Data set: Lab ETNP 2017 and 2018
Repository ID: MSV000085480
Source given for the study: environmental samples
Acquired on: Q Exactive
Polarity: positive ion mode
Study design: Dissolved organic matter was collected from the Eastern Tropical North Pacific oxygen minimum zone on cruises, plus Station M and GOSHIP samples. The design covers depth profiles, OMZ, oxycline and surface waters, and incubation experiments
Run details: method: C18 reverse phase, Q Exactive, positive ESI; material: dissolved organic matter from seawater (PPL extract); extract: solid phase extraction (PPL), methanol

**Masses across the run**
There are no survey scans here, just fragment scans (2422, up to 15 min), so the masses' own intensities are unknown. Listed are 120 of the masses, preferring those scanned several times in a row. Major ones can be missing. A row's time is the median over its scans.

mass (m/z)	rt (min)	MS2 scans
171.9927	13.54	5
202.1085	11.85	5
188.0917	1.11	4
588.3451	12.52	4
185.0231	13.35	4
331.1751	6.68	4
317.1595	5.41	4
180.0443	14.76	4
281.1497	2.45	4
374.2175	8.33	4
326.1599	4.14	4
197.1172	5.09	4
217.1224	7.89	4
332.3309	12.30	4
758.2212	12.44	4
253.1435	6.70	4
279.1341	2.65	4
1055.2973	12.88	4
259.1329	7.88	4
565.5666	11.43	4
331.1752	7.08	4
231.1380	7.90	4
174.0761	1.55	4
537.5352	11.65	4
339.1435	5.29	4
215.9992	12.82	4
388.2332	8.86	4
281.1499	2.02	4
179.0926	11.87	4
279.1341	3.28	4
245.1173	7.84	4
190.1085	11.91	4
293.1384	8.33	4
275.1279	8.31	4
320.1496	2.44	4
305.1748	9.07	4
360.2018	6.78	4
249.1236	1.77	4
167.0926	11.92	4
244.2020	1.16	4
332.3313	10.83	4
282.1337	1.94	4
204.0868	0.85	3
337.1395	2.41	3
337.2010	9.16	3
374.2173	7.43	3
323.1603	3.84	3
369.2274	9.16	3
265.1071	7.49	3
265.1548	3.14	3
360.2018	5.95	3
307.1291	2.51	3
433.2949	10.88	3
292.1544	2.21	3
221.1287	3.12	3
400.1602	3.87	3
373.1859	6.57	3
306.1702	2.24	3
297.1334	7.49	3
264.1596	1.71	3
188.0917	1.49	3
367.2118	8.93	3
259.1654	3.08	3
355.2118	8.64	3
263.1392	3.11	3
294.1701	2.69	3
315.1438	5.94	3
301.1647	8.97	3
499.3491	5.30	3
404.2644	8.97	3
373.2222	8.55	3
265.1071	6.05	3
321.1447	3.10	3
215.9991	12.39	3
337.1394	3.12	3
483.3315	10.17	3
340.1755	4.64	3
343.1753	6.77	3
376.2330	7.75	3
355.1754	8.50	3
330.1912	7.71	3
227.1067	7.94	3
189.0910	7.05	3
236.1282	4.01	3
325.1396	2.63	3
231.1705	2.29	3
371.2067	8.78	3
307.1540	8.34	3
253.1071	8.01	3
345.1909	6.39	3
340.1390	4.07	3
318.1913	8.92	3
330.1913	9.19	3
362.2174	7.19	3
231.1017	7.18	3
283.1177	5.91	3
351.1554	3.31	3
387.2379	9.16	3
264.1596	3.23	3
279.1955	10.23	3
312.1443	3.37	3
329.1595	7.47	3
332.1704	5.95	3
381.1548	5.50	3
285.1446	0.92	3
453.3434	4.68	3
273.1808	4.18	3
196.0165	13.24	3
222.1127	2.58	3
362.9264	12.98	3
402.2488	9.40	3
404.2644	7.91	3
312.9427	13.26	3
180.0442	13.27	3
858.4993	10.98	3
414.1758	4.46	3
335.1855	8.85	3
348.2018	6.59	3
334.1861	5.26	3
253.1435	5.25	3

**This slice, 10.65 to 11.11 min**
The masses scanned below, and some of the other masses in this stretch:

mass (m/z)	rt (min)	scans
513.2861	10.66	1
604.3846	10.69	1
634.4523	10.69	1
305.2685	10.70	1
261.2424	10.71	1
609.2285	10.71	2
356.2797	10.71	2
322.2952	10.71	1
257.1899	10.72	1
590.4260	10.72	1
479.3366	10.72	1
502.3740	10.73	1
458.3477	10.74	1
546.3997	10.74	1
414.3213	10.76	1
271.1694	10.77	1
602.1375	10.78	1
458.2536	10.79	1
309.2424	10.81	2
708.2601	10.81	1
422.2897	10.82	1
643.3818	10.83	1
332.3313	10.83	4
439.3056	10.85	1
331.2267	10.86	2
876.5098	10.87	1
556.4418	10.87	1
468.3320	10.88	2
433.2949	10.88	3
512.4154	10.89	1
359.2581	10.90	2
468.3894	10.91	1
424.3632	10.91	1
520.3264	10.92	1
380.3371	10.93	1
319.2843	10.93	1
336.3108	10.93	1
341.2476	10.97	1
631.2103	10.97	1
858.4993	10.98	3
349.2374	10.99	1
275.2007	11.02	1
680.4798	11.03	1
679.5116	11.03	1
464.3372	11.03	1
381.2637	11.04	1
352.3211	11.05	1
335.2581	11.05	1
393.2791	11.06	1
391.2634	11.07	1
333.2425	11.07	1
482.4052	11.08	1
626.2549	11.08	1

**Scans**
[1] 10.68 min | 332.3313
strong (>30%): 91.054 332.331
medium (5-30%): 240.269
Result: [M]+ of C23H42N: Benzyl-dimethyl-tetradecylammonium, CCCCCCCCCCCCCC[N+](C)(C)Cc1ccccc1, or an isomer much like it. Confidence 0.99. Likely class: Benzene and substituted derivatives.
Assigned peaks: 332.331 precursor | 240.269 C16H34N+ loss of C7H8 | 91.054 C7H7+

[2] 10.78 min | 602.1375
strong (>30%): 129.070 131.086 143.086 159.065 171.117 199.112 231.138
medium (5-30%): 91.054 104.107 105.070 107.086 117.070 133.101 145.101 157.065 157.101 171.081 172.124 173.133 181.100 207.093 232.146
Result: By mass alone: 173.133 C13H17+, 171.117 C13H15+, 159.065 C7H11O4+, 157.101 C12H13+, 145.101 C11H13+, 143.086 C11H11+, 133.101 C10H13+, 131.086 C10H11+, 129.070 C10H9+, 117.070 C9H9+, 107.086 C8H11+, 105.070 C8H9+, 104.107 C5H14NO+, 91.054 C7H7+.

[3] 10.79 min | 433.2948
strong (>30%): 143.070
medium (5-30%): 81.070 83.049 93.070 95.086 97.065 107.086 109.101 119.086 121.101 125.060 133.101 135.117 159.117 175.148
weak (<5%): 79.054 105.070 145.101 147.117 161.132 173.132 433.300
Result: Ion formula C26H41O5+; adduct and structure open. Confidence 1.00.
Assigned peaks: 175.148 C13H19+ | 173.132 C13H17+ | 161.132 C12H17+ | 159.117 C12H15+ | 147.117 C11H15+ | 145.101 C11H13+ | 143.070 C7H11O3+ | 135.117 C10H15+ | 133.101 C10H13+ | 125.060 C7H9O2+ | 121.101 C9H13+ | 119.086 C9H11+ | 109.101 C8H13+ | 107.086 C8H11+ | 105.070 C8H9+ | 97.065 C6H9O+ | 95.086 C7H11+ | 93.070 C7H9+ | 83.049 C5H7O+ | 81.070 C6H9+ | 79.054 C6H7+

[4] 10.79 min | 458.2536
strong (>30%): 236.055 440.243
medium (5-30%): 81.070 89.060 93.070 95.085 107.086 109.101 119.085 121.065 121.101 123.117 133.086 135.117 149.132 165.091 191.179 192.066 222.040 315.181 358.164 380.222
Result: Ion formula C26H36NO6+; adduct and structure open. Confidence 0.99.
Assigned peaks: 440.243 C26H34NO5+ loss of H2O | 380.222 C24H30NO3+ loss of C2H6O3 | 315.181 C16H27O6+ | 236.055 C11H10NO5+ | 222.040 C10H8NO5+ | 192.066 C10H10NO3+ | 191.179 C14H23+ | 165.091 C10H13O2+ | 149.132 C11H17+ | 135.117 C10H15+ | 123.117 C9H15+ | 121.101 C9H13+ | 121.065 C8H9O+ | 119.085 C9H11+ | 109.101 C8H13+ | 107.086 C8H11+ | 95.085 C7H11+ | 93.070 C7H9+ | 81.070 C6H9+

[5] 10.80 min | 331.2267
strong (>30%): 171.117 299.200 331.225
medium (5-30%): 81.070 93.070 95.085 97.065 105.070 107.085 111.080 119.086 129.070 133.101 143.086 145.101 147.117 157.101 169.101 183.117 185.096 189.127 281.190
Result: Level 3: related to the [M+H-H2O]+ ion of prostaglandin J2, CCCCCC(O)C=CC1=C(C=CCCCCC(=O)O)CCC1=O, with +CH2 (+14.0157 Da). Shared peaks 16, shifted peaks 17. Ion formula C21H31O3+. The formula is firmer than the structure.
Assigned peaks: 331.225 precursor | 299.200 C20H27O2+ loss of CH4O | 281.190 C20H25O+ | 189.127 C13H17O+ | 185.096 C13H13O+ | 183.117 C14H15+ | 171.117 C13H15+ | 169.101 C13H13+ | 157.101 C12H13+ | 145.101 C11H13+ | 143.086 C11H11+ | 133.101 C10H13+ | 129.070 C10H9+ | 119.086 C9H11+ | 107.085 C8H11+ | 105.070 C8H9+ | 95.085 C7H11+ | 93.070 C7H9+ | 81.070 C6H9+

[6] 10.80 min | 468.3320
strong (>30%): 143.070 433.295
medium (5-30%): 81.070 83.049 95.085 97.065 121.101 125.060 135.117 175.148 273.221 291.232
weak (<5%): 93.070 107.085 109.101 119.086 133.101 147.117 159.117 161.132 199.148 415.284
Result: Ion formula C26H46NO6+; adduct and structure open. Confidence 0.99.
Assigned peaks: 433.295 C26H41O5+ loss of H2O + NH3 | 415.284 C26H39O4+ loss of 2 H2O + NH3 | 291.232 C19H31O2+ | 273.221 C19H29O+ | 175.148 C13H19+ | 159.117 C12H15+ | 143.070 C7H11O3+ | 135.117 C10H15+ | 133.101 C10H13+ | 125.060 C7H9O2+ | 121.101 C9H13+ | 119.086 C9H11+ | 107.085 C8H11+ | 97.065 C6H9O+ | 95.085 C7H11+ | 83.049 C5H7O+ | 81.070 C6H9+

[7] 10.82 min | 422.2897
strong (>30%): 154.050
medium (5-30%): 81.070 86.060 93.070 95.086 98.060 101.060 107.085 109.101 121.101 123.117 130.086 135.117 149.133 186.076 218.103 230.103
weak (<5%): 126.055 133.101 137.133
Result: Ion formula C24H40NO5+; adduct and structure open. Confidence 0.98. Likely class: Prenol lipids.
Assigned peaks: 230.103 C10H16NO5+ | 218.103 C9H16NO5+ | 186.076 C8H12NO4+ | 154.050 C7H8NO3+ | 149.133 C11H17+ | 137.133 C10H17+ | 135.117 C10H15+ | 130.086 C6H12NO2+ | 123.117 C9H15+ | 121.101 C9H13+ | 109.101 C8H13+ | 107.085 C8H11+ | 101.060 C5H9O2+ | 98.060 C5H8NO+ | 95.086 C7H11+ | 93.070 C7H9+ | 86.060 C4H8NO+ | 81.070 C6H9+

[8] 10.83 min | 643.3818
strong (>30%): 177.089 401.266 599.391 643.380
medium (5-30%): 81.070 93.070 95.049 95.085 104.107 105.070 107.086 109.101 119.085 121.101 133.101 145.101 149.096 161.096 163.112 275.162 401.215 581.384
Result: Ion formula probably C35H56NaO9+. Confidence 0.75.
Assigned peaks: 643.380 precursor | 599.391 C34H56NaO7+ loss of CO2 | 401.266 C23H38NaO4+ | 401.215 C18H34NaO8+ | 275.162 C15H24NaO3+ | 177.089 C9H14NaO2+ | 163.112 C11H15O+ | 161.096 C11H13O+ | 149.096 C10H13O+ | 145.101 C11H13+ | 133.101 C10H13+ | 121.101 C9H13+ | 119.085 C9H11+ | 109.101 C8H13+ | 107.086 C8H11+ | 105.070 C8H9+ | 95.085 C7H11+ | 95.049 C6H7O+ | 93.070 C7H9+ | 81.070 C6H9+

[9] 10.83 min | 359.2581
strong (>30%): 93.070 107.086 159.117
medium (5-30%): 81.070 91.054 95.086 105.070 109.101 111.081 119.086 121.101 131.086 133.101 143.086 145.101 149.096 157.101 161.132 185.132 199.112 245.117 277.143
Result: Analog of Bufalin (CC12CCC(O)CC1CCC1C2CCC2(C)C(c3ccc(=O)oc3)CCC12O); mass difference -27.9949, -CO. (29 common, 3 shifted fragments) So [M+H]+ of C23H34O3. The scaffold is a hypothesis.
Assigned peaks: 185.132 C14H17+ | 161.132 C12H17+ | 159.117 C12H15+ | 157.101 C12H13+ | 145.101 C11H13+ | 143.086 C11H11+ | 133.101 C10H13+ | 131.086 C10H11+ | 121.101 C9H13+ | 119.086 C9H11+ | 109.101 C8H13+ | 107.086 C8H11+ | 105.070 C8H9+ | 95.086 C7H11+ | 93.070 C7H9+ | 91.054 C7H7+ | 81.070 C6H9+

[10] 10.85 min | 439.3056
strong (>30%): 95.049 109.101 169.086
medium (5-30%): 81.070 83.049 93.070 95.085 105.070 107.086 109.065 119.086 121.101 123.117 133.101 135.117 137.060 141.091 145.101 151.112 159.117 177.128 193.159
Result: Ion formula C25H43O6+; adduct and structure open. Confidence 0.99.
Assigned peaks: 193.159 C13H21O+ | 177.128 C12H17O+ | 169.086 C9H13O3+ | 159.117 C12H15+ | 151.112 C10H15O+ | 145.101 C11H13+ | 141.091 C8H13O2+ | 137.060 C8H9O2+ | 135.117 C10H15+ | 133.101 C10H13+ | 123.117 C9H15+ | 121.101 C9H13+ | 119.086 C9H11+ | 109.101 C8H13+ | 109.065 C7H9O+ | 107.086 C8H11+ | 105.070 C8H9+ | 95.085 C7H11+ | 95.049 C6H7O+ | 93.070 C7H9+ | 83.049 C5H7O+ | 81.070 C6H9+

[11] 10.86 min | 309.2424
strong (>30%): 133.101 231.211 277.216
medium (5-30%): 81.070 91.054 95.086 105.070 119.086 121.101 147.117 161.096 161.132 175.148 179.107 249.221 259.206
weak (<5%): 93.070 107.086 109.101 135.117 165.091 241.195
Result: Ion formula C19H33O3+; adduct and structure open. Confidence 1.00.
Assigned peaks: 277.216 C18H29O2+ loss of CH4O | 259.206 C18H27O+ | 249.221 C17H29O+ loss of C2H4O2 | 241.195 C18H25+ | 231.211 C17H27+ loss of C2H6O3 | 179.107 C11H15O2+ | 175.148 C13H19+ | 165.091 C10H13O2+ | 161.132 C12H17+ | 161.096 C11H13O+ | 147.117 C11H15+ | 135.117 C10H15+ | 133.101 C10H13+ | 121.101 C9H13+ | 119.086 C9H11+ | 109.101 C8H13+ | 107.086 C8H11+ | 105.070 C8H9+ | 95.086 C7H11+ | 93.070 C7H9+ | 91.054 C7H7+ | 81.070 C6H9+

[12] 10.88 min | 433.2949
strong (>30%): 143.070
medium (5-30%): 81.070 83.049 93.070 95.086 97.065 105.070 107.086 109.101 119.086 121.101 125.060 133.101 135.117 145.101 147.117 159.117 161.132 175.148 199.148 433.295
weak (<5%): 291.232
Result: Ion formula C26H41O5+; adduct and structure open. Confidence 1.00.
Assigned peaks: 433.295 precursor | 291.232 C19H31O2+ | 199.148 C15H19+ | 175.148 C13H19+ | 161.132 C12H17+ | 159.117 C12H15+ | 147.117 C11H15+ | 145.101 C11H13+ | 143.070 C7H11O3+ | 135.117 C10H15+ | 133.101 C10H13+ | 125.060 C7H9O2+ | 121.101 C9H13+ | 119.086 C9H11+ | 109.101 C8H13+ | 107.086 C8H11+ | 105.070 C8H9+ | 97.065 C6H9O+ | 95.086 C7H11+ | 93.070 C7H9+ | 83.049 C5H7O+ | 81.070 C6H9+

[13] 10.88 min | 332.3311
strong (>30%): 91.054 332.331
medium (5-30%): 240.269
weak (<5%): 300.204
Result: Ion formula C23H42N+; adduct and structure open. Confidence 1.00. Likely class: Benzene and substituted derivatives.
Assigned peaks: 332.331 precursor | 240.269 C16H34N+ loss of C7H8 | 91.054 C7H7+

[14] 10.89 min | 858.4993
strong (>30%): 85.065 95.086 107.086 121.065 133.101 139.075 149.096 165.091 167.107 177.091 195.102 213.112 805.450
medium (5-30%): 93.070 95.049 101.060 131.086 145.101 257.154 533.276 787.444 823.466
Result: Likely formula C47H68O13 ([M+NH4]+, ion C47H72NO13+). Confidence 0.98.
Assigned peaks: 823.466 C47H67O12+ loss of H2O + NH3 | 805.450 C47H65O11+ loss of 2 H2O + NH3 | 787.444 C47H63O10+ | 533.276 C29H41O9+ | 257.154 C17H21O2+ | 213.112 C11H17O4+ | 195.102 C11H15O3+ | 177.091 C11H13O2+ | 167.107 C10H15O2+ | 165.091 C10H13O2+ | 149.096 C10H13O+ | 145.101 C11H13+ | 139.075 C8H11O2+ | 133.101 C10H13+ | 131.086 C10H11+ | 121.065 C8H9O+ | 107.086 C8H11+ | 101.060 C5H9O2+ | 95.086 C7H11+ | 95.049 C6H7O+ | 93.070 C7H9+ | 85.065 C5H9O+

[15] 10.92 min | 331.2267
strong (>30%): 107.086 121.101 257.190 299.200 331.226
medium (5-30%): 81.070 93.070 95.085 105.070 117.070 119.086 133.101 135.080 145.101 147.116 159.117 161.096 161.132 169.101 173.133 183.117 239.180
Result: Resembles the [M+H-H2O]+ spectrum of FA 20:4;O (m/z 303.2319); the precursor differs by +CO. (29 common, 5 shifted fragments) Ion formula C21H31O3+. The scaffold is a hypothesis.
Assigned peaks: 331.226 precursor | 257.190 C18H25O+ loss of C3H6O2 | 183.117 C14H15+ | 173.133 C13H17+ | 169.101 C13H13+ | 161.132 C12H17+ | 161.096 C11H13O+ | 159.117 C12H15+ | 147.116 C11H15+ | 145.101 C11H13+ | 135.080 C9H11O+ | 133.101 C10H13+ | 121.101 C9H13+ | 119.086 C9H11+ | 117.070 C9H9+ | 107.086 C8H11+ | 105.070 C8H9+ | 95.085 C7H11+ | 93.070 C7H9+ | 81.070 C6H9+

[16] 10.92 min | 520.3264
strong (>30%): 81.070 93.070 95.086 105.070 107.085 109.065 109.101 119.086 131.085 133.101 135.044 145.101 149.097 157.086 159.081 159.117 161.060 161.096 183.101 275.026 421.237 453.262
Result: Ion formula probably C29H46NO7+. Confidence 0.57.
Assigned peaks: 421.237 C27H33O4+ | 183.101 C10H15O3+ | 161.096 C11H13O+ | 161.060 C10H9O2+ | 159.117 C12H15+ | 159.081 C11H11O+ | 157.086 C8H13O3+ | 149.097 C10H13O+ | 145.101 C11H13+ | 135.044 C8H7O2+ | 133.101 C10H13+ | 131.085 C10H11+ | 119.086 C9H11+ | 109.101 C8H13+ | 109.065 C7H9O+ | 107.085 C8H11+ | 105.070 C8H9+ | 95.086 C7H11+ | 93.070 C7H9+ | 81.070 C6H9+

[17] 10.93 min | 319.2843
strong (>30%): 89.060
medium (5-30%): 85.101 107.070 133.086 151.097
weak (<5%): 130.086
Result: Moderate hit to Triethylene Glycol Monododecyl Ether, O(CCCCCCCCCCCC)CCOCCOCCO; C18H38O4 as [M+H]+. The formula is firmer than the structure. The spectrum does not place double bonds or branches.
Assigned peaks: 151.097 C6H15O4+ | 107.070 C4H11O3+ | 85.101 C6H13+

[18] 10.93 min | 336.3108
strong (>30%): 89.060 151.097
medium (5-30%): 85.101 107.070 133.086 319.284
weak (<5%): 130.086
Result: Comes out with scan 17, and the two masses fit one molecule, C18H38O4, as [M+H]+ there and [M+NH4]+ here. [M+NH4]+ of C18H38O4; probably Triethylene Glycol Monododecyl Ether, CCCCCCCCCCCCOCCOCCOCCO or a near isomer. Confidence 0.72. Likely class: Organooxygen compounds.
Assigned peaks: 319.284 C18H39O4+ loss of NH3 | 151.097 C6H15O4+ | 107.070 C4H11O3+ | 85.101 C6H13+

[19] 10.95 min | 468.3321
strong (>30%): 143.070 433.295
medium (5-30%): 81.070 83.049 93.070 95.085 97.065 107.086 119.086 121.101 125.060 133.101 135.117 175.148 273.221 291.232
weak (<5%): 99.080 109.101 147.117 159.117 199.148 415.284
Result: Ion formula C26H46NO6+; adduct and structure open. Confidence 0.99.
Assigned peaks: 433.295 C26H41O5+ loss of H2O + NH3 | 415.284 C26H39O4+ loss of 2 H2O + NH3 | 291.232 C19H31O2+ | 273.221 C19H29O+ | 175.148 C13H19+ | 159.117 C12H15+ | 143.070 C7H11O3+ | 135.117 C10H15+ | 133.101 C10H13+ | 125.060 C7H9O2+ | 121.101 C9H13+ | 119.086 C9H11+ | 109.101 C8H13+ | 107.086 C8H11+ | 97.065 C6H9O+ | 95.085 C7H11+ | 93.070 C7H9+ | 83.049 C5H7O+ | 81.070 C6H9+

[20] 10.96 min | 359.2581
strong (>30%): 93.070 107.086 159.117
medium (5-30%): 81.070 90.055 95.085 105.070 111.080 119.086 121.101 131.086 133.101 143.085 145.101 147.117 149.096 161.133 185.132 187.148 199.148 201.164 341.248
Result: Likely formula C23H34O3 ([M+H]+, ion C23H35O3+). Confidence 0.87.
Assigned peaks: 341.248 C23H33O2+ loss of H2O | 201.164 C15H21+ | 199.148 C15H19+ | 187.148 C14H19+ | 185.132 C14H17+ | 161.133 C12H17+ | 159.117 C12H15+ | 149.096 C10H13O+ | 147.117 C11H15+ | 145.101 C11H13+ | 143.085 C11H11+ | 133.101 C10H13+ | 131.086 C10H11+ | 121.101 C9H13+ | 119.086 C9H11+ | 111.080 C7H11O+ | 107.086 C8H11+ | 105.070 C8H9+ | 95.085 C7H11+ | 93.070 C7H9+ | 81.070 C6H9+

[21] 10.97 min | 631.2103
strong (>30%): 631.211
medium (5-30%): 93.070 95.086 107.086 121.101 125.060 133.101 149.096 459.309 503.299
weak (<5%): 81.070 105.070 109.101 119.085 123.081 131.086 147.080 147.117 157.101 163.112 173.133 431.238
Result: By mass alone: 163.112 C11H15O+, 157.101 C12H13+, 149.096 C10H13O+, 147.117 C11H15+, 147.080 C10H11O+, 133.101 C10H13+, 131.086 C10H11+, 125.060 C7H9O2+, 123.081 C8H11O+, 121.101 C9H13+, 119.085 C9H11+, 109.101 C8H13+, 107.086 C8H11+, 105.070 C8H9+, 95.086 C7H11+, 93.070 C7H9+, 81.070 C6H9+.

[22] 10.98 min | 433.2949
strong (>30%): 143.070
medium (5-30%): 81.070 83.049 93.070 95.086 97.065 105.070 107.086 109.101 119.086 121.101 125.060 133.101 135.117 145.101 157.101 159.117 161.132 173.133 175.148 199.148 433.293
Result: Ion formula C26H41O5+; adduct and structure open. Confidence 1.00.
Assigned peaks: 433.293 precursor | 199.148 C15H19+ | 175.148 C13H19+ | 173.133 C13H17+ | 161.132 C12H17+ | 159.117 C12H15+ | 157.101 C12H13+ | 145.101 C11H13+ | 143.070 C7H11O3+ | 135.117 C10H15+ | 133.101 C10H13+ | 125.060 C7H9O2+ | 121.101 C9H13+ | 119.086 C9H11+ | 109.101 C8H13+ | 107.086 C8H11+ | 105.070 C8H9+ | 97.065 C6H9O+ | 95.086 C7H11+ | 93.070 C7H9+ | 83.049 C5H7O+ | 81.070 C6H9+

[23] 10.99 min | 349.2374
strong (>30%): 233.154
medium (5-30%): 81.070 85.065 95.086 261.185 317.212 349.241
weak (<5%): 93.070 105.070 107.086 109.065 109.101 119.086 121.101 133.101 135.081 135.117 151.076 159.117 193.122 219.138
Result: Likely formula C21H32O4 ([M+H]+, ion C21H33O4+). Confidence 0.81.
Assigned peaks: 349.241 precursor | 317.212 C20H29O3+ loss of CH4O | 261.185 C17H25O2+ loss of C4H8O2 | 233.154 C15H21O2+ | 121.101 C9H13+ | 109.101 C8H13+ | 95.086 C7H11+ | 85.065 C5H9O+ | 81.070 C6H9+

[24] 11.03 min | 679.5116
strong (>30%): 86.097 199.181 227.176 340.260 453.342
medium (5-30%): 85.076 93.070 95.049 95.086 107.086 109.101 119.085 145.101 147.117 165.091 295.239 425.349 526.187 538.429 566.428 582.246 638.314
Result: Ion formula C36H67N6O6+; adduct and structure open. Confidence 0.99. Likely class: Carboxylic acids and derivatives.
Assigned peaks: 566.428 C30H56N5O5+ | 453.342 C24H45N4O4+ | 425.349 C23H45N4O3+ | 340.260 C18H34N3O3+ | 295.239 C17H31N2O2+ | 227.176 C12H23N2O2+ | 199.181 C11H23N2O+ | 165.091 C10H13O2+ | 147.117 C11H15+ | 145.101 C11H13+ | 119.085 C9H11+ | 109.101 C8H13+ | 107.086 C8H11+ | 95.086 C7H11+ | 95.049 C6H7O+ | 93.070 C7H9+ | 86.097 C5H12N+ | 85.076 C4H9N2+

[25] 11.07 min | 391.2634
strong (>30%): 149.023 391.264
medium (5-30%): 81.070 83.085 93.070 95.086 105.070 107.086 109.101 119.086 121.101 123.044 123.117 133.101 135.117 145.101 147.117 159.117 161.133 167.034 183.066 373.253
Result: Losses from the precursor: H2O to 373.253. By mass alone: 161.133 C12H17+, 159.117 C12H15+, 147.117 C11H15+, 145.101 C11H13+, 135.117 C10H15+, 133.101 C10H13+, 123.117 C9H15+, 123.044 C7H7O2+, 121.101 C9H13+, 119.086 C9H11+, 109.101 C8H13+, 107.086 C8H11+, 105.070 C8H9+, 95.086 C7H11+, 93.070 C7H9+, 83.085 C6H11+, 81.070 C6H9+.

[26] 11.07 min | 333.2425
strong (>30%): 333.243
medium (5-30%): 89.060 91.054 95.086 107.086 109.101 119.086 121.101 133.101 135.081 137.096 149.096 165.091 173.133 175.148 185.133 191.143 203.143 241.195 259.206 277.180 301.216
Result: Likely formula C21H32O3 ([M+H]+, ion C21H33O3+). Confidence 0.81.
Assigned peaks: 333.243 precursor | 301.216 C20H29O2+ loss of CH4O | 277.180 C17H25O3+ loss of C4H8 | 259.206 C18H27O+ loss of C3H6O2 | 241.195 C18H25+ loss of C3H8O3 | 203.143 C14H19O+ | 191.143 C13H19O+ | 185.133 C14H17+ | 175.148 C13H19+ | 173.133 C13H17+ | 165.091 C10H13O2+ | 149.096 C10H13O+ | 137.096 C9H13O+ | 135.081 C9H11O+ | 133.101 C10H13+ | 121.101 C9H13+ | 119.086 C9H11+ | 109.101 C8H13+ | 107.086 C8H11+ | 95.086 C7H11+ | 91.054 C7H7+

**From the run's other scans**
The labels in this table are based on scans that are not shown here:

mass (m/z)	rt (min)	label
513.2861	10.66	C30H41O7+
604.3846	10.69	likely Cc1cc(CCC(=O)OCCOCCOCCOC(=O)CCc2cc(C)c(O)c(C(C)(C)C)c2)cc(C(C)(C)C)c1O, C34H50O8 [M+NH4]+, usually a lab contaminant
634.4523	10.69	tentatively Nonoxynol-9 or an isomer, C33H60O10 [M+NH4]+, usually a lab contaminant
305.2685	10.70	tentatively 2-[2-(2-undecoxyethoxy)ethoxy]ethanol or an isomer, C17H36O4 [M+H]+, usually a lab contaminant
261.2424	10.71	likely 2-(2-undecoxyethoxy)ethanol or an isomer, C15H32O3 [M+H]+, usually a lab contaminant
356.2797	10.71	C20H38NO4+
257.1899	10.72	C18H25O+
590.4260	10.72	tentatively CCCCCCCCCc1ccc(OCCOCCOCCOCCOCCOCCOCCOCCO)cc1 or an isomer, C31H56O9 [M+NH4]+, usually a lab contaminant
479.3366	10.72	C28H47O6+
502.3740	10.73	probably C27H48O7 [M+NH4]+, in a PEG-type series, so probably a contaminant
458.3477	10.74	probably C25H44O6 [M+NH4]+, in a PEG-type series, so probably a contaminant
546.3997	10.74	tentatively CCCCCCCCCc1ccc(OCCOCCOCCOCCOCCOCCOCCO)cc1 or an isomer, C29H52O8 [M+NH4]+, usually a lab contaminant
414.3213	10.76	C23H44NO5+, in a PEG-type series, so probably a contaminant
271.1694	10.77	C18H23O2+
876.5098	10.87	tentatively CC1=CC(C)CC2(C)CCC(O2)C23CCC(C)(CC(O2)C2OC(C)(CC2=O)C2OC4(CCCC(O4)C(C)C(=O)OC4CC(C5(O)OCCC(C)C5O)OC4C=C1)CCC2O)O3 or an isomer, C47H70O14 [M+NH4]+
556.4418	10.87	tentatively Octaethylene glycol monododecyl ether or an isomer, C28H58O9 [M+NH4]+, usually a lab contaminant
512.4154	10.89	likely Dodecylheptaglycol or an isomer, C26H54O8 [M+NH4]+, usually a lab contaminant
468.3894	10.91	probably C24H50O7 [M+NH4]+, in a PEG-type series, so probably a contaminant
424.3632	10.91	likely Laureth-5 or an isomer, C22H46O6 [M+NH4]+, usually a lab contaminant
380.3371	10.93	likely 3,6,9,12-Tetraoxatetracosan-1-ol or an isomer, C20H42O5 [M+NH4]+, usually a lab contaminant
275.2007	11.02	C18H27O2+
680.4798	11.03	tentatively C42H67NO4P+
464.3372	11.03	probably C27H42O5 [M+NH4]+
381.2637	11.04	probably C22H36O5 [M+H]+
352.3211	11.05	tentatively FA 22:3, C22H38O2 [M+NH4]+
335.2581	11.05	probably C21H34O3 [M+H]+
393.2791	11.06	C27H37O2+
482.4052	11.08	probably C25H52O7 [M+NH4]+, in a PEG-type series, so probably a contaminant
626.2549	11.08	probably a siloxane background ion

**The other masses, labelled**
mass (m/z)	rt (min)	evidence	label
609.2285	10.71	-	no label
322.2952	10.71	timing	probably [M+NH4]+ of the molecule that gives 305.2685 (tentatively 2-[2-(2-undecoxyethoxy)ethoxy]ethanol or an isomer), usually a lab contaminant
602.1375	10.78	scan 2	no label
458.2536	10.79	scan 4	C26H36NO6+
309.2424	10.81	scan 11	C19H33O3+
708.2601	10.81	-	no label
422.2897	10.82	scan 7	C24H40NO5+
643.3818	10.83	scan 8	tentatively C35H56NaO9+
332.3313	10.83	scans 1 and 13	Benzyl-dimethyl-tetradecylammonium or an isomer, C23H42N [M]+, usually a lab contaminant
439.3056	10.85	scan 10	C25H43O6+
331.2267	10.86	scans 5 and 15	C21H31O3+
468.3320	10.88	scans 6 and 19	C26H46NO6+
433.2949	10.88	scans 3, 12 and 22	C26H41O5+
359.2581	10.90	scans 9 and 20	probably C23H34O3 [M+H]+
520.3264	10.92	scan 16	tentatively C29H46NO7+
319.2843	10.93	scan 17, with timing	probably [M+H]+ of the molecule that gives 336.3108 (likely Triethylene Glycol Monododecyl Ether or an isomer), usually a lab contaminant
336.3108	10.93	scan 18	likely Triethylene Glycol Monododecyl Ether or an isomer, C18H38O4 [M+NH4]+, usually a lab contaminant
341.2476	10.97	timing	probably [M+H-H2O]+ of the molecule that gives 359.2581 (C23H34O3)
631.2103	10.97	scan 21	no label
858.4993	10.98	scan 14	probably C47H68O13 [M+NH4]+
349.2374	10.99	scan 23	probably C21H32O4 [M+H]+
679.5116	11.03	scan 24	C36H67N6O6+
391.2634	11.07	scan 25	no label
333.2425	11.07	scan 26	probably C21H32O3 [M+H]+

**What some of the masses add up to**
- At 10.70 min, 2 masses probably come from one molecule, tentatively 2-[2-(2-undecoxyethoxy)ethoxy]ethanol or an isomer (C17H36O4), usually a lab contaminant: 305.2685 [M+H]+ and 322.2952 [M+NH4]+.
- At 10.90 min, 2 masses probably come from one molecule, C23H34O3: 359.2581 [M+H]+ and 341.2476 [M+H-H2O]+.
- At 10.93 min, 2 masses probably come from one molecule, likely Triethylene Glycol Monododecyl Ether or an isomer (C18H38O4), usually a lab contaminant: 336.3108 [M+NH4]+ and 319.2843 [M+H]+.